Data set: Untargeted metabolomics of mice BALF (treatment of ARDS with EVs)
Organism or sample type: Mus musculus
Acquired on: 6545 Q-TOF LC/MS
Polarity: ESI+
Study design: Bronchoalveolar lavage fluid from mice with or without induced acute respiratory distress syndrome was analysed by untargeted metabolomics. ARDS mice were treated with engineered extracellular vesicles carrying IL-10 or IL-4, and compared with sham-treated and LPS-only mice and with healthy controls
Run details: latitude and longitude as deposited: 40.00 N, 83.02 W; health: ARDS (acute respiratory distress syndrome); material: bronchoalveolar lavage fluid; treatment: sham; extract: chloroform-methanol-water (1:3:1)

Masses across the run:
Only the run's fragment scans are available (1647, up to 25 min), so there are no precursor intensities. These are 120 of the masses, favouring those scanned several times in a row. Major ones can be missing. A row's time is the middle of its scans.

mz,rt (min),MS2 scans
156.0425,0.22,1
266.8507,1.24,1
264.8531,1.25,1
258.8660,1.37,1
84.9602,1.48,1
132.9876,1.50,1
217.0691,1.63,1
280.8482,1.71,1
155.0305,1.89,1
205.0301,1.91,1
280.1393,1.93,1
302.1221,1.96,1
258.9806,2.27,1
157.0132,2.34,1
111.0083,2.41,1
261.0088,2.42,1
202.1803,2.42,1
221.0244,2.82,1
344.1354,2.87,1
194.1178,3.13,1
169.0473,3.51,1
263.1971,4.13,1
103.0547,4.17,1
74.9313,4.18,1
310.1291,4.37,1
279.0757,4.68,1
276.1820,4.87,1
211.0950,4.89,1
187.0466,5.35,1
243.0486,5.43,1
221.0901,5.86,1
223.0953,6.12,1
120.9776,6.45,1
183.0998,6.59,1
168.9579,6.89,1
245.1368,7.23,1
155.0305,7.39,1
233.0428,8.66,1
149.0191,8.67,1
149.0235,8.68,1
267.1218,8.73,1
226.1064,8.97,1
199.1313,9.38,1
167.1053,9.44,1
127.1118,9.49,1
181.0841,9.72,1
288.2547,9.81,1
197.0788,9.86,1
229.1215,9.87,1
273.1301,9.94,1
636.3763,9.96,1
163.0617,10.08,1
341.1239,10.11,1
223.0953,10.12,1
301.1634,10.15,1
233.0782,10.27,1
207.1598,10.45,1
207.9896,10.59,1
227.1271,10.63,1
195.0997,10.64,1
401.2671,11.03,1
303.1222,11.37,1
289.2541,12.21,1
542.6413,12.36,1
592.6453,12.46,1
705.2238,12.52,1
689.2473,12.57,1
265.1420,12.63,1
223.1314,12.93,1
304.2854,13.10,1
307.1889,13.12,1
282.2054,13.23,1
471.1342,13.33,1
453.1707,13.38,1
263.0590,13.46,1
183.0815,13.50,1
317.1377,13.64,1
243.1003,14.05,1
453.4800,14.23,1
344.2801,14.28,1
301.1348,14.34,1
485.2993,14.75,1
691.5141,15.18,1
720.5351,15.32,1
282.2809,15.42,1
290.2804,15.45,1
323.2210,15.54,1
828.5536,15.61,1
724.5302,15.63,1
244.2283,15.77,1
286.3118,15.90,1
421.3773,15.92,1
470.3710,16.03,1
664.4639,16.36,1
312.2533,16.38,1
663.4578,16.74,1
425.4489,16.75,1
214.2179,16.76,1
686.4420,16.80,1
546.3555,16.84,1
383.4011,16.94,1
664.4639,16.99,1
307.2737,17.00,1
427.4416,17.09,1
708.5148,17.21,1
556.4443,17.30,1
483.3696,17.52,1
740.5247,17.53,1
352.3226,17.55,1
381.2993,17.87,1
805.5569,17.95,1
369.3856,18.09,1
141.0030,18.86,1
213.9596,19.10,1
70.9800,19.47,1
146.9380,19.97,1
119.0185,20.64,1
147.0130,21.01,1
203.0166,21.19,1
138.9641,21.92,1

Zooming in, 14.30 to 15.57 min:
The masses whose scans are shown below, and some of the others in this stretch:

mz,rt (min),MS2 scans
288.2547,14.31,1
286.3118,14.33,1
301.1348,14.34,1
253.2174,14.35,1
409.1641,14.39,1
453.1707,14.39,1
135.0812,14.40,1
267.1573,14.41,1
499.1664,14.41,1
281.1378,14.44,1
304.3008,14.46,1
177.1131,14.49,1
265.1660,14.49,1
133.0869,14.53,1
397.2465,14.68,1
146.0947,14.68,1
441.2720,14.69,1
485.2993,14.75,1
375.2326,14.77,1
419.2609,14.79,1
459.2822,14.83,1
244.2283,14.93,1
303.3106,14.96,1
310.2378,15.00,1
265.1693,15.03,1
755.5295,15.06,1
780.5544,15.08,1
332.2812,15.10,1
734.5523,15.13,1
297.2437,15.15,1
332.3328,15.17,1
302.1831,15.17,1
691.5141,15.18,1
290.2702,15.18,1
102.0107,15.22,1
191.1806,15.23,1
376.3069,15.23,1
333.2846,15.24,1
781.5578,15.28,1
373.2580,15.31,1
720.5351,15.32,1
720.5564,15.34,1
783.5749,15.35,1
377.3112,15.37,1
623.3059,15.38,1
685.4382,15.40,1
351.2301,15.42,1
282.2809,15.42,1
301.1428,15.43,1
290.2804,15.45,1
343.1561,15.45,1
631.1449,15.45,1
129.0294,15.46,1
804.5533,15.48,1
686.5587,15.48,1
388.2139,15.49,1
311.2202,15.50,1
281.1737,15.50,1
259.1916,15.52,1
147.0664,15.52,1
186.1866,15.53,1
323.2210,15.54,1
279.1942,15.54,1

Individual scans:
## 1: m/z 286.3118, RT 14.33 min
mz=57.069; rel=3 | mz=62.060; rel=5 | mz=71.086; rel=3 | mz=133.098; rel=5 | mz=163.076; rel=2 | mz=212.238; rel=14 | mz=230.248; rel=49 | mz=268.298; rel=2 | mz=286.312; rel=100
Likely formula C18H39NO ([M+H]+, ion C18H40NO+).
Annotated peaks: 286.312: C18H40NO+ precursor | 230.248: C14H32NO+ (loss of C4H8) | 212.238: C14H30N+ (loss of C4H10O) | 71.086: C5H11+ | 62.060: C2H8NO+ | 57.069: C4H9+

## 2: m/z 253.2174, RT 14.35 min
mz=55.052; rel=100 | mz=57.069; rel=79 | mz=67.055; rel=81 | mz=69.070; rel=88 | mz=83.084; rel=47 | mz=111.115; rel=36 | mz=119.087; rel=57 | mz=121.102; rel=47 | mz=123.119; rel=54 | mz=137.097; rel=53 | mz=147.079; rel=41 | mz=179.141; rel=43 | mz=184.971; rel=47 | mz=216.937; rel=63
Composition C16H29O2+; not identified further.

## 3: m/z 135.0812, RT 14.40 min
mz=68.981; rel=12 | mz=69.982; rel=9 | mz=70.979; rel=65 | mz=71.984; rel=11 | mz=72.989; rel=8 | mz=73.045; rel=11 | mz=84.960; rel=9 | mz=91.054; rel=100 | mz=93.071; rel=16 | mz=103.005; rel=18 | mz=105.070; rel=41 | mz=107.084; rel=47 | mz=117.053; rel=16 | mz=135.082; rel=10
Likely formula C9H10O ([M+H]+, ion C9H11O+).

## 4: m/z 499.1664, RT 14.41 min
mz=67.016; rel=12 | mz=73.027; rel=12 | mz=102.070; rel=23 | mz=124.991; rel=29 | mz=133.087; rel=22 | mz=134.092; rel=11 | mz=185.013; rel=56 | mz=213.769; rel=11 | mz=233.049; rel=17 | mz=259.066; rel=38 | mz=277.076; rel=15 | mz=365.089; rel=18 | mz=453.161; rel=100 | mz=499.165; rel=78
Mass differences fit CH2O2 to 453.161. Candidate ion formulas, none certain: C24H27N4O6S+, score 0.25. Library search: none.

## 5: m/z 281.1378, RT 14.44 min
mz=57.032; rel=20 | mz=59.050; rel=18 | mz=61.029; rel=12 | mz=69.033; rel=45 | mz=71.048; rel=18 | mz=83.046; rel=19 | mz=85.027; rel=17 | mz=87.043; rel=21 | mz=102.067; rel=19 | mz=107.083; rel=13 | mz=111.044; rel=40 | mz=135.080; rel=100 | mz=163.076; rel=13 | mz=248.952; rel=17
Best ion formula, uncertain: C15H21O5+. This scan alone may not settle the call.

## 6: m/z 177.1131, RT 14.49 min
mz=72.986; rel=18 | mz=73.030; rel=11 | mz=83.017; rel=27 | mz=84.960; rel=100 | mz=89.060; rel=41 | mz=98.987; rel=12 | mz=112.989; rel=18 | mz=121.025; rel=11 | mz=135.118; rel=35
Likely formula C8H16O4 ([M+H]+, ion C8H17O4+). Some main peaks are unassigned, so the spectrum may be mixed.

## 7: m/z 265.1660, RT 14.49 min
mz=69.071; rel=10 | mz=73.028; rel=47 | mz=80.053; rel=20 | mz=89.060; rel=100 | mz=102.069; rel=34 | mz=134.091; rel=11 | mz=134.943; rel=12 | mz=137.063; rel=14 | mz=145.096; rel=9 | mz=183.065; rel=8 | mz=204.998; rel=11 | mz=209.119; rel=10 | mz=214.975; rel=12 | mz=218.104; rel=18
Likely formula C12H24O6 ([M+H]+, ion C12H25O6+).
Candidates for C12H24O6 [M+H]+, with the chance of each: 41% 18-Crown-6, C1COCCOCCOCCOCCOCCO1 | 59% not listed
Annotated peaks: 89.060: C4H9O2+ | 73.028: C3H5O2+ | 69.071: C5H9+

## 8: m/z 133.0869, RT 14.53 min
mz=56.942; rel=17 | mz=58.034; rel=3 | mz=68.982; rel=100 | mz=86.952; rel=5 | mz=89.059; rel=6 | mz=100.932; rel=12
Best ion formula, uncertain: C6H13O3+. This spectrum alone may not be enough to confirm it. Some main peaks are unassigned, so the spectrum may be mixed.

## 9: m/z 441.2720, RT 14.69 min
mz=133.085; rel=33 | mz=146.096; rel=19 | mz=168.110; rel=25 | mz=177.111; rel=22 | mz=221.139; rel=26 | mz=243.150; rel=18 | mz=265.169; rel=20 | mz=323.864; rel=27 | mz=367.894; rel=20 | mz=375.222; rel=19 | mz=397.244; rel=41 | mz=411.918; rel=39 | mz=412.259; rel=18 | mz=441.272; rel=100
Best ion formula, uncertain: C20H41O10+.

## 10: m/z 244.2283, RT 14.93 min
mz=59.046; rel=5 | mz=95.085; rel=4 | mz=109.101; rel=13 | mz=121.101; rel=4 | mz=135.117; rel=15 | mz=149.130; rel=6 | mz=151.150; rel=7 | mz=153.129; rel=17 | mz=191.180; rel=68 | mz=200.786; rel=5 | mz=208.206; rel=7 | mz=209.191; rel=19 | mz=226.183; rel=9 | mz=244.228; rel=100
Best ion formula, uncertain: C14H30NO2+. Another ion of the same compound would help confirm this.
Annotated peaks: 244.228: C14H30NO2+ precursor | 209.191: C14H25O+ (loss of H2O + NH3) | 208.206: C14H26N+ (loss of 2 H2O) | 191.180: C14H23+ (loss of 2 H2O + NH3) | 121.101: C9H13+ | 109.101: C8H13+ | 95.085: C7H11+

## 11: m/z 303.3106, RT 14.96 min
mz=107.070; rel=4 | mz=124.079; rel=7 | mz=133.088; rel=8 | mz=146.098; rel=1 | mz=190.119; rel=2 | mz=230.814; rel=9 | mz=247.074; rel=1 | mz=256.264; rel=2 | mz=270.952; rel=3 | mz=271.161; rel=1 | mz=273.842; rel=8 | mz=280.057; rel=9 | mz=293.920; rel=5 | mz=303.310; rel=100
Formula: undetermined. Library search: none.

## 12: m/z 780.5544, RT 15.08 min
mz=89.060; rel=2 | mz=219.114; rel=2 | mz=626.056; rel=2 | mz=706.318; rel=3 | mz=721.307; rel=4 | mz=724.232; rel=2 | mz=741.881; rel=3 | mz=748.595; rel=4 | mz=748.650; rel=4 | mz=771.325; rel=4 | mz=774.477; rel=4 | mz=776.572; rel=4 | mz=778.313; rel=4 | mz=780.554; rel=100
Composition C42H80NNaO8P+; not identified further. This scan alone may not settle the call.

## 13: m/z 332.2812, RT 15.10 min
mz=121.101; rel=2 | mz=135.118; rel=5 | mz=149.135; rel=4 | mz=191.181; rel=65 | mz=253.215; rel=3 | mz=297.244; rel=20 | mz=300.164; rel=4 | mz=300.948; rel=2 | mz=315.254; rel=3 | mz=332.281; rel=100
Composition C18H38NO4+; not identified further. This scan alone may not settle the call.

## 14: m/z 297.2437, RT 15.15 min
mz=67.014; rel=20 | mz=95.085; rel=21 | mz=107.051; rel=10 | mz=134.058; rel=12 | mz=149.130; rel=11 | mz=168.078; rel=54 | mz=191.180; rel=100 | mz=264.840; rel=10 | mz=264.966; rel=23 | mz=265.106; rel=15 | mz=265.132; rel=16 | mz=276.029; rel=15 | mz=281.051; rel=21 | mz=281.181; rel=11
Best ion formula, uncertain: C18H33O3+.

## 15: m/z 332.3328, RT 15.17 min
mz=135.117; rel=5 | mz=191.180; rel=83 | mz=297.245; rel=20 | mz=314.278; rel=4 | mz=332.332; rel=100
Composition C23H42N+; not identified further.
Annotated peaks: 332.332: C23H42N+ precursor | 191.180: C14H23+ | 135.117: C10H15+

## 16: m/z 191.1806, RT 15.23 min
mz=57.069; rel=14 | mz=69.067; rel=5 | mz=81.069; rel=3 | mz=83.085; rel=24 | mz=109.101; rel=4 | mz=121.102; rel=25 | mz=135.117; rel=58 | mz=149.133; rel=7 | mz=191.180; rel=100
Composition C14H23+; not identified further.
Candidates for C14H24O [M+H-H2O]+, with the chance of each: 4% CC(C)=CC1(O)C2(C)CCC(C2)C1(C)C | 4% 2-methyl-4-(2,6,6-trimethylcyclohexen-1-yl)but-3-en-2-ol, CC1=C(C=CC(C)(C)O)C(C)(C)CCC1 | 3% 1,2,3,3,5,6-hexamethylbicyclo[2.2.2]oct-5-en-2-ol, CC1=C(C)C2(C)CCC1C(C)(C)C2(C)O | 89% not listed
Annotated peaks: 191.180: C14H23+ precursor | 149.133: C11H17+ (loss of C3H6) | 135.117: C10H15+ (loss of C4H8) | 109.101: C8H13+ (loss of C6H10) | 83.085: C6H11+ | 81.069: C6H9+ | 57.069: C4H9+

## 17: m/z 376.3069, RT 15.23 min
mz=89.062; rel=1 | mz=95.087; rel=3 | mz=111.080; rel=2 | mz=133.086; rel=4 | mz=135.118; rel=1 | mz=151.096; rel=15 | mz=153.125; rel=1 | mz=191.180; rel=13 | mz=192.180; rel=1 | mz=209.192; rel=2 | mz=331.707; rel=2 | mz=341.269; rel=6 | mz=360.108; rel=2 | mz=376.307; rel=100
Best ion formula, uncertain: C20H42NO5+.
Annotated peaks: 376.307: C20H42NO5+ precursor | 341.269: C20H37O4+ (loss of H2O + NH3) | 191.180: C14H23+ | 151.096: C6H15O4+ | 135.118: C10H15+ | 111.080: C7H11O+ | 95.087: C7H11+

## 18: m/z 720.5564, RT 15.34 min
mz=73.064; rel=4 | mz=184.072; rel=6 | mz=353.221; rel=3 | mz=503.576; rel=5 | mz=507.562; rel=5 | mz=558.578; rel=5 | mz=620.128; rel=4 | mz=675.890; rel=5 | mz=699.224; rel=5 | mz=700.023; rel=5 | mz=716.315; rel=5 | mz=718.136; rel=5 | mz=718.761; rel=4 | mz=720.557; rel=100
PC 31:0, C39H78NO8P, [M+H]+; phosphatidylcholine by its class-specific fragments.
Annotated peaks: 720.557: C39H79NO8P+ precursor | 353.221: C19H31NO5+•

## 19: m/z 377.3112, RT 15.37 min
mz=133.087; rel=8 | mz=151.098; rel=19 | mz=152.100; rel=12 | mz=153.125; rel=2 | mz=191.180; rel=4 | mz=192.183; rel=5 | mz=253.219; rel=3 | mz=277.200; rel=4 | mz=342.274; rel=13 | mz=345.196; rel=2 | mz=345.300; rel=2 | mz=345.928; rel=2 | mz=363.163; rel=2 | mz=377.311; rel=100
Mass differences fit H2O + NH3 to 342.274. Formula: undetermined. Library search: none.

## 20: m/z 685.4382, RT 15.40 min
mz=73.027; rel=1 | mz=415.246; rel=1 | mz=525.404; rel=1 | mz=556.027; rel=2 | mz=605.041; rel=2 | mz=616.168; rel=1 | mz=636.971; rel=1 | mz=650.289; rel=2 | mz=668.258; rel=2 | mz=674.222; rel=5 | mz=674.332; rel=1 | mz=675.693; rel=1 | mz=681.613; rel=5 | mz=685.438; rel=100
Best ion formula, uncertain: C42H63NaO4P+. Another ion of the same compound would help confirm this.

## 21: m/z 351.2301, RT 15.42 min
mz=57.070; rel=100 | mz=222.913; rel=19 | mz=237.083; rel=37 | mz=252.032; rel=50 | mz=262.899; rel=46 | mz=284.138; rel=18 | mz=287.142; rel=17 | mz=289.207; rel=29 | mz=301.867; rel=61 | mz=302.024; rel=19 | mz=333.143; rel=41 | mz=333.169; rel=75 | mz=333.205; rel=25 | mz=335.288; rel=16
Best ion formula, uncertain: C22H32NaO2+. Another ion of the same compound would help confirm this.

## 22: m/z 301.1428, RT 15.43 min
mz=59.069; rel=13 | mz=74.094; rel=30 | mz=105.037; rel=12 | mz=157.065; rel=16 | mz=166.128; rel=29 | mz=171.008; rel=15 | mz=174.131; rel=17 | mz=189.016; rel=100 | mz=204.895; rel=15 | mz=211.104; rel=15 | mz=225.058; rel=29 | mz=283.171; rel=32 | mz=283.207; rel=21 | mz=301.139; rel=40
Likely formula C16H22O4 ([M+Na]+, ion C16H22NaO4+). Some main peaks are unassigned, so the spectrum may be mixed.

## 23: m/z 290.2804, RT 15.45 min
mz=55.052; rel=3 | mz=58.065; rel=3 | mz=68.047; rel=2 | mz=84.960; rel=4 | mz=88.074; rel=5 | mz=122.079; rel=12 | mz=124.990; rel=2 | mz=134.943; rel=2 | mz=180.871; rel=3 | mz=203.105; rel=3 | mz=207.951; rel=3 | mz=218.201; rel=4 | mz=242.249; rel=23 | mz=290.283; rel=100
Formula: undetermined. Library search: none.

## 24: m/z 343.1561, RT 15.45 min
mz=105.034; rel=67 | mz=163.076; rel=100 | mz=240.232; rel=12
Tentatively Di(propylene glycol) dibenzoate, CC(COCC(C)OC(=O)c1ccccc1)OC(=O)c1ccccc1 (C20H22O5, [M+H]+). Likely class: Benzene and substituted derivatives.
Candidates for C20H22O5 [M+H]+, with the chance of each: 59% Di(propylene glycol) dibenzoate, CC(COCC(C)OC(=O)c1ccccc1)OC(=O)c1ccccc1 | 11% 2-(2-benzoyloxypropoxy)propyl benzoate, CC(COC(=O)c1ccccc1)OCC(C)OC(=O)c1ccccc1 | 10% 3-(3-benzoyloxypropoxy)propyl benzoate, O=C(OCCCOCCCOC(=O)c1ccccc1)c1ccccc1 | 9% 2-(1-benzoyloxypropan-2-yloxy)propyl benzoate, CC(COC(=O)c1ccccc1)OC(C)COC(=O)c1ccccc1 | 11% not listed
Annotated peaks: 163.076: C10H11O2+ | 105.034: C7H5O+

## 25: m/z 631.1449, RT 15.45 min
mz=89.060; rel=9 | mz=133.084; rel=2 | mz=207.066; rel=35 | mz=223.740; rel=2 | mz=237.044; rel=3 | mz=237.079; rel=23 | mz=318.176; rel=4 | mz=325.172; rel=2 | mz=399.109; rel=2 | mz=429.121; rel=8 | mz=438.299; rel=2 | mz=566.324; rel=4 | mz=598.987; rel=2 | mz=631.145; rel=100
Best ion formula, uncertain: C31H28NaO13+. Another ion of the same compound would help confirm this.
Annotated peaks: 631.145: C31H28NaO13+ precursor | 429.121: C22H21O9+ | 399.109: C21H19O8+ | 207.066: C11H11O4+ | 89.060: C4H9O2+

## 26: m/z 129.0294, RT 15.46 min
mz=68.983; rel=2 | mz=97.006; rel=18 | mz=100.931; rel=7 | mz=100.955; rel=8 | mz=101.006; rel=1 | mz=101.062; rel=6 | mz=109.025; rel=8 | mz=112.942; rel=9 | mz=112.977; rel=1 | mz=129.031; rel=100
Best ion formula, uncertain: C4H5N2O3+. This scan alone may not settle the call.

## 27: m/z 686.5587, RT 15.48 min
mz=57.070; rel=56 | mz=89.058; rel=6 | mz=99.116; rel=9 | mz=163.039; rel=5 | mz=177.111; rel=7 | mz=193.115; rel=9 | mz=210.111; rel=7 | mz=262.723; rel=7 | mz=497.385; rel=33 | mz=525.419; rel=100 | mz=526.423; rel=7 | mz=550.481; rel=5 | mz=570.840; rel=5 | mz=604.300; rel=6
Best ion formula, uncertain: C39H76NO8+. This spectrum alone may not be enough to confirm it.

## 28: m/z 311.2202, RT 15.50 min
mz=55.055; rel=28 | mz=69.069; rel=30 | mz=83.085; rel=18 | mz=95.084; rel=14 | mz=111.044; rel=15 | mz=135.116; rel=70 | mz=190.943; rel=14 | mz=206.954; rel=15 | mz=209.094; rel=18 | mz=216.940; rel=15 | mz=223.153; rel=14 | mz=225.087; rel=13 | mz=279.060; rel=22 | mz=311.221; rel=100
Formula: undetermined. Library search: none.

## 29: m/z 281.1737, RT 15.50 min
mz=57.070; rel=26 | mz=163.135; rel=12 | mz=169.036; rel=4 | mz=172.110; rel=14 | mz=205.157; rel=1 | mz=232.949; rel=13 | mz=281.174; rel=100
Likely formula C14H26O4 ([M+Na]+, ion C14H26NaO4+).
Candidates for C14H26O4 [M+Na]+, with the chance of each: 26% Valproate pivoxil, CCCC(CCC)C(=O)OCOC(=O)C(C)(C)C | 74% not listed
Annotated peaks: 281.174: C14H26NaO4+ precursor | 205.157: C12H22NaO+ (loss of C2H4O3) | 57.070: C4H9+

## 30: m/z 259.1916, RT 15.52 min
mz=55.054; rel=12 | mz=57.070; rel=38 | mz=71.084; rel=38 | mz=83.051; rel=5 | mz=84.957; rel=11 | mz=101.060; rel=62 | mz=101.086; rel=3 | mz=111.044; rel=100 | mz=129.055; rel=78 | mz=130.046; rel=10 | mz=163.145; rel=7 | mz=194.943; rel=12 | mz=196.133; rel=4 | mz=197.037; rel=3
Comes out with scan 29, and together they fit one molecule, C14H26O4, as [M+Na]+ there and [M+H]+ here. [M+H]+ of C14H26O4; probably Mono(2-ethylhexyl) adipate, CCCCC(CC)COC(=O)CCCCC(=O)O or a near isomer. Likely class: Fatty Acyls.
Candidates for C14H26O4 [M+H]+, with the chance of each: 39% Mono(2-ethylhexyl) adipate, CCCCC(CC)COC(=O)CCCCC(=O)O | 4% Diisobutyl adipate, CC(C)COC(=O)CCCCC(=O)OCC(C)C | 57% not listed
Annotated peaks: 129.055: C6H9O3+ | 111.044: C6H7O2+ | 101.060: C5H9O2+ | 57.070: C4H9+ | 55.054: C4H7+

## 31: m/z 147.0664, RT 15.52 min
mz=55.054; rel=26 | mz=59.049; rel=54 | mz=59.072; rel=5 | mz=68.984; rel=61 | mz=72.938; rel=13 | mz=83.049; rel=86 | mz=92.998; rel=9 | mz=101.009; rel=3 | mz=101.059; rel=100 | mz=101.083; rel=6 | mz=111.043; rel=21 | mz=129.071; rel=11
Likely formula C6H10O4 ([M+H]+, ion C6H11O4+). This scan alone may not settle the call.
Candidates for C6H10O4 [M+H]+, with the chance of each: 5% Solerol, O=C1CCC(O)C(O)CO1 | 3% 3-hydroxy-5-(hydroxymethyl)-3-methyloxolan-2-one, CC1(O)CC(CO)OC1=O | 3% 3-hydroxy-5-[(1S)-1-hydroxyethyl]oxolan-2-one, CC(O)C1CC(O)C(=O)O1 | 89% not listed
Annotated peaks: 111.043: C6H7O2+ (loss of 2 H2O) | 101.059: C5H9O2+ (loss of CH2O2) | 83.049: C5H7O+ (loss of CH2O2 + H2O) | 59.049: C3H7O+ (loss of C3H4O3) | 55.054: C4H7+ (loss of C2H4O4)

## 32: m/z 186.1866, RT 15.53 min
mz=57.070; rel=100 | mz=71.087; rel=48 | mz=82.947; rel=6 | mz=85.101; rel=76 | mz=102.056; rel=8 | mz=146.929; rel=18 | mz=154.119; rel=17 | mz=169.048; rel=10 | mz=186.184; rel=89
Formula: undetermined. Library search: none.

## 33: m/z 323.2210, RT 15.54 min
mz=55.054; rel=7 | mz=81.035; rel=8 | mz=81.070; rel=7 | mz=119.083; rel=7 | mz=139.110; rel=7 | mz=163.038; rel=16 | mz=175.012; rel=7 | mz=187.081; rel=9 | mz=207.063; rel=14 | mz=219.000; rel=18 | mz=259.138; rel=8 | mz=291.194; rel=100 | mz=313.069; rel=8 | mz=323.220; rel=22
Best ion formula, uncertain: C19H31O4+. This spectrum alone may not be enough to confirm it.

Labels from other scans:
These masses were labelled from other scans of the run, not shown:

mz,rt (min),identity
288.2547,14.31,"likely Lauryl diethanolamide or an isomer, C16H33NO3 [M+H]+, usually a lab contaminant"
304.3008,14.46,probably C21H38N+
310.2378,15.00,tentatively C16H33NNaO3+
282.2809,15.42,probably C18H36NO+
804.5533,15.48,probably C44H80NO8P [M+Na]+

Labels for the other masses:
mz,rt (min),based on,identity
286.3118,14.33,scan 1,probably C18H39NO [M+H]+
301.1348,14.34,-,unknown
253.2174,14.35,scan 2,probably C16H29O2+
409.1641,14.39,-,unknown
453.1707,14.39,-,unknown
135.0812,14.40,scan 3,probably C9H10O [M+H]+
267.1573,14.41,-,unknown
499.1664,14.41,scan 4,unknown
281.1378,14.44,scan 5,tentatively C15H21O5+
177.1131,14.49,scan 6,probably C8H16O4 [M+H]+ (the spectrum may be mixed)
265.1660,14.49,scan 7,probably C12H24O6 [M+H]+
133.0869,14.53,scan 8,tentatively C6H13O3+ (the spectrum may be mixed)
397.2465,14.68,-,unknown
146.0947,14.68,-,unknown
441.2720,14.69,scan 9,tentatively C20H41O10+
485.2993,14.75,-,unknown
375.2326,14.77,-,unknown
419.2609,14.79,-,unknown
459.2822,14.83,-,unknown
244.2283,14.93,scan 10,"tentatively C14H30NO2+, in a PEG-type series, so probably a contaminant"
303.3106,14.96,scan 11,unknown
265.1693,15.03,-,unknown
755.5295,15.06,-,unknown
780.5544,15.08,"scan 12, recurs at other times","probably C42H80NNaO8P+ (perhaps background, or a peak's tail)"
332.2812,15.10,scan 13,"probably C18H38NO4+, in a PEG-type series, so probably a contaminant"
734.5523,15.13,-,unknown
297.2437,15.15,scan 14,tentatively C18H33O3+
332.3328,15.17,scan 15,C23H42N+
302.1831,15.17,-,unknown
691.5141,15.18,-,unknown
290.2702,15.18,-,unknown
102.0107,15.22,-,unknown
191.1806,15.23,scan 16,C14H23+
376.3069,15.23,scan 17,"tentatively C20H42NO5+, in a PEG-type series, so probably a contaminant"
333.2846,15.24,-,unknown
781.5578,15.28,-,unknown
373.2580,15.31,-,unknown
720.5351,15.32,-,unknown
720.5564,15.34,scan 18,"PC 31:0, C39H78NO8P [M+H]+"
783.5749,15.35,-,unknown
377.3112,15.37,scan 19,unknown
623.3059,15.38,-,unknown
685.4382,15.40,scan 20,tentatively C42H63NaO4P+
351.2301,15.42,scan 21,tentatively C22H32NaO2+
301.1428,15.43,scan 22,probably C16H22O4 [M+Na]+ (the spectrum may be mixed)
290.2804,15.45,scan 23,unknown
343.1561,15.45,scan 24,"tentatively Di(propylene glycol) dibenzoate, C20H22O5 [M+H]+, usually a lab contaminant"
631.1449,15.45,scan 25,tentatively C31H28NaO13+
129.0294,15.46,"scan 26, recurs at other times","tentatively C4H5N2O3+ (perhaps background, or a peak's tail)"
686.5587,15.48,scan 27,tentatively C39H76NO8+
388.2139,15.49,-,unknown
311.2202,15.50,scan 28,unknown
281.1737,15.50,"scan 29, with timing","probably [M+Na]+ of the molecule that gives 259.1916 (likely Mono(2-ethylhexyl) adipate or an isomer), usually a lab contaminant"
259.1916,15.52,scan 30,"likely Mono(2-ethylhexyl) adipate or an isomer, C14H26O4 [M+H]+, usually a lab contaminant"
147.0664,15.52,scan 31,probably C6H10O4 [M+H]+
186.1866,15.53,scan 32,unknown
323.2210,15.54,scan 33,tentatively C19H31O4+
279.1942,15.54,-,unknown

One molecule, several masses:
- At 15.52 min, 2 masses probably come from one molecule, likely Mono(2-ethylhexyl) adipate or an isomer (C14H26O4), usually a lab contaminant: 259.1916 [M+H]+ and 281.1737 [M+Na]+.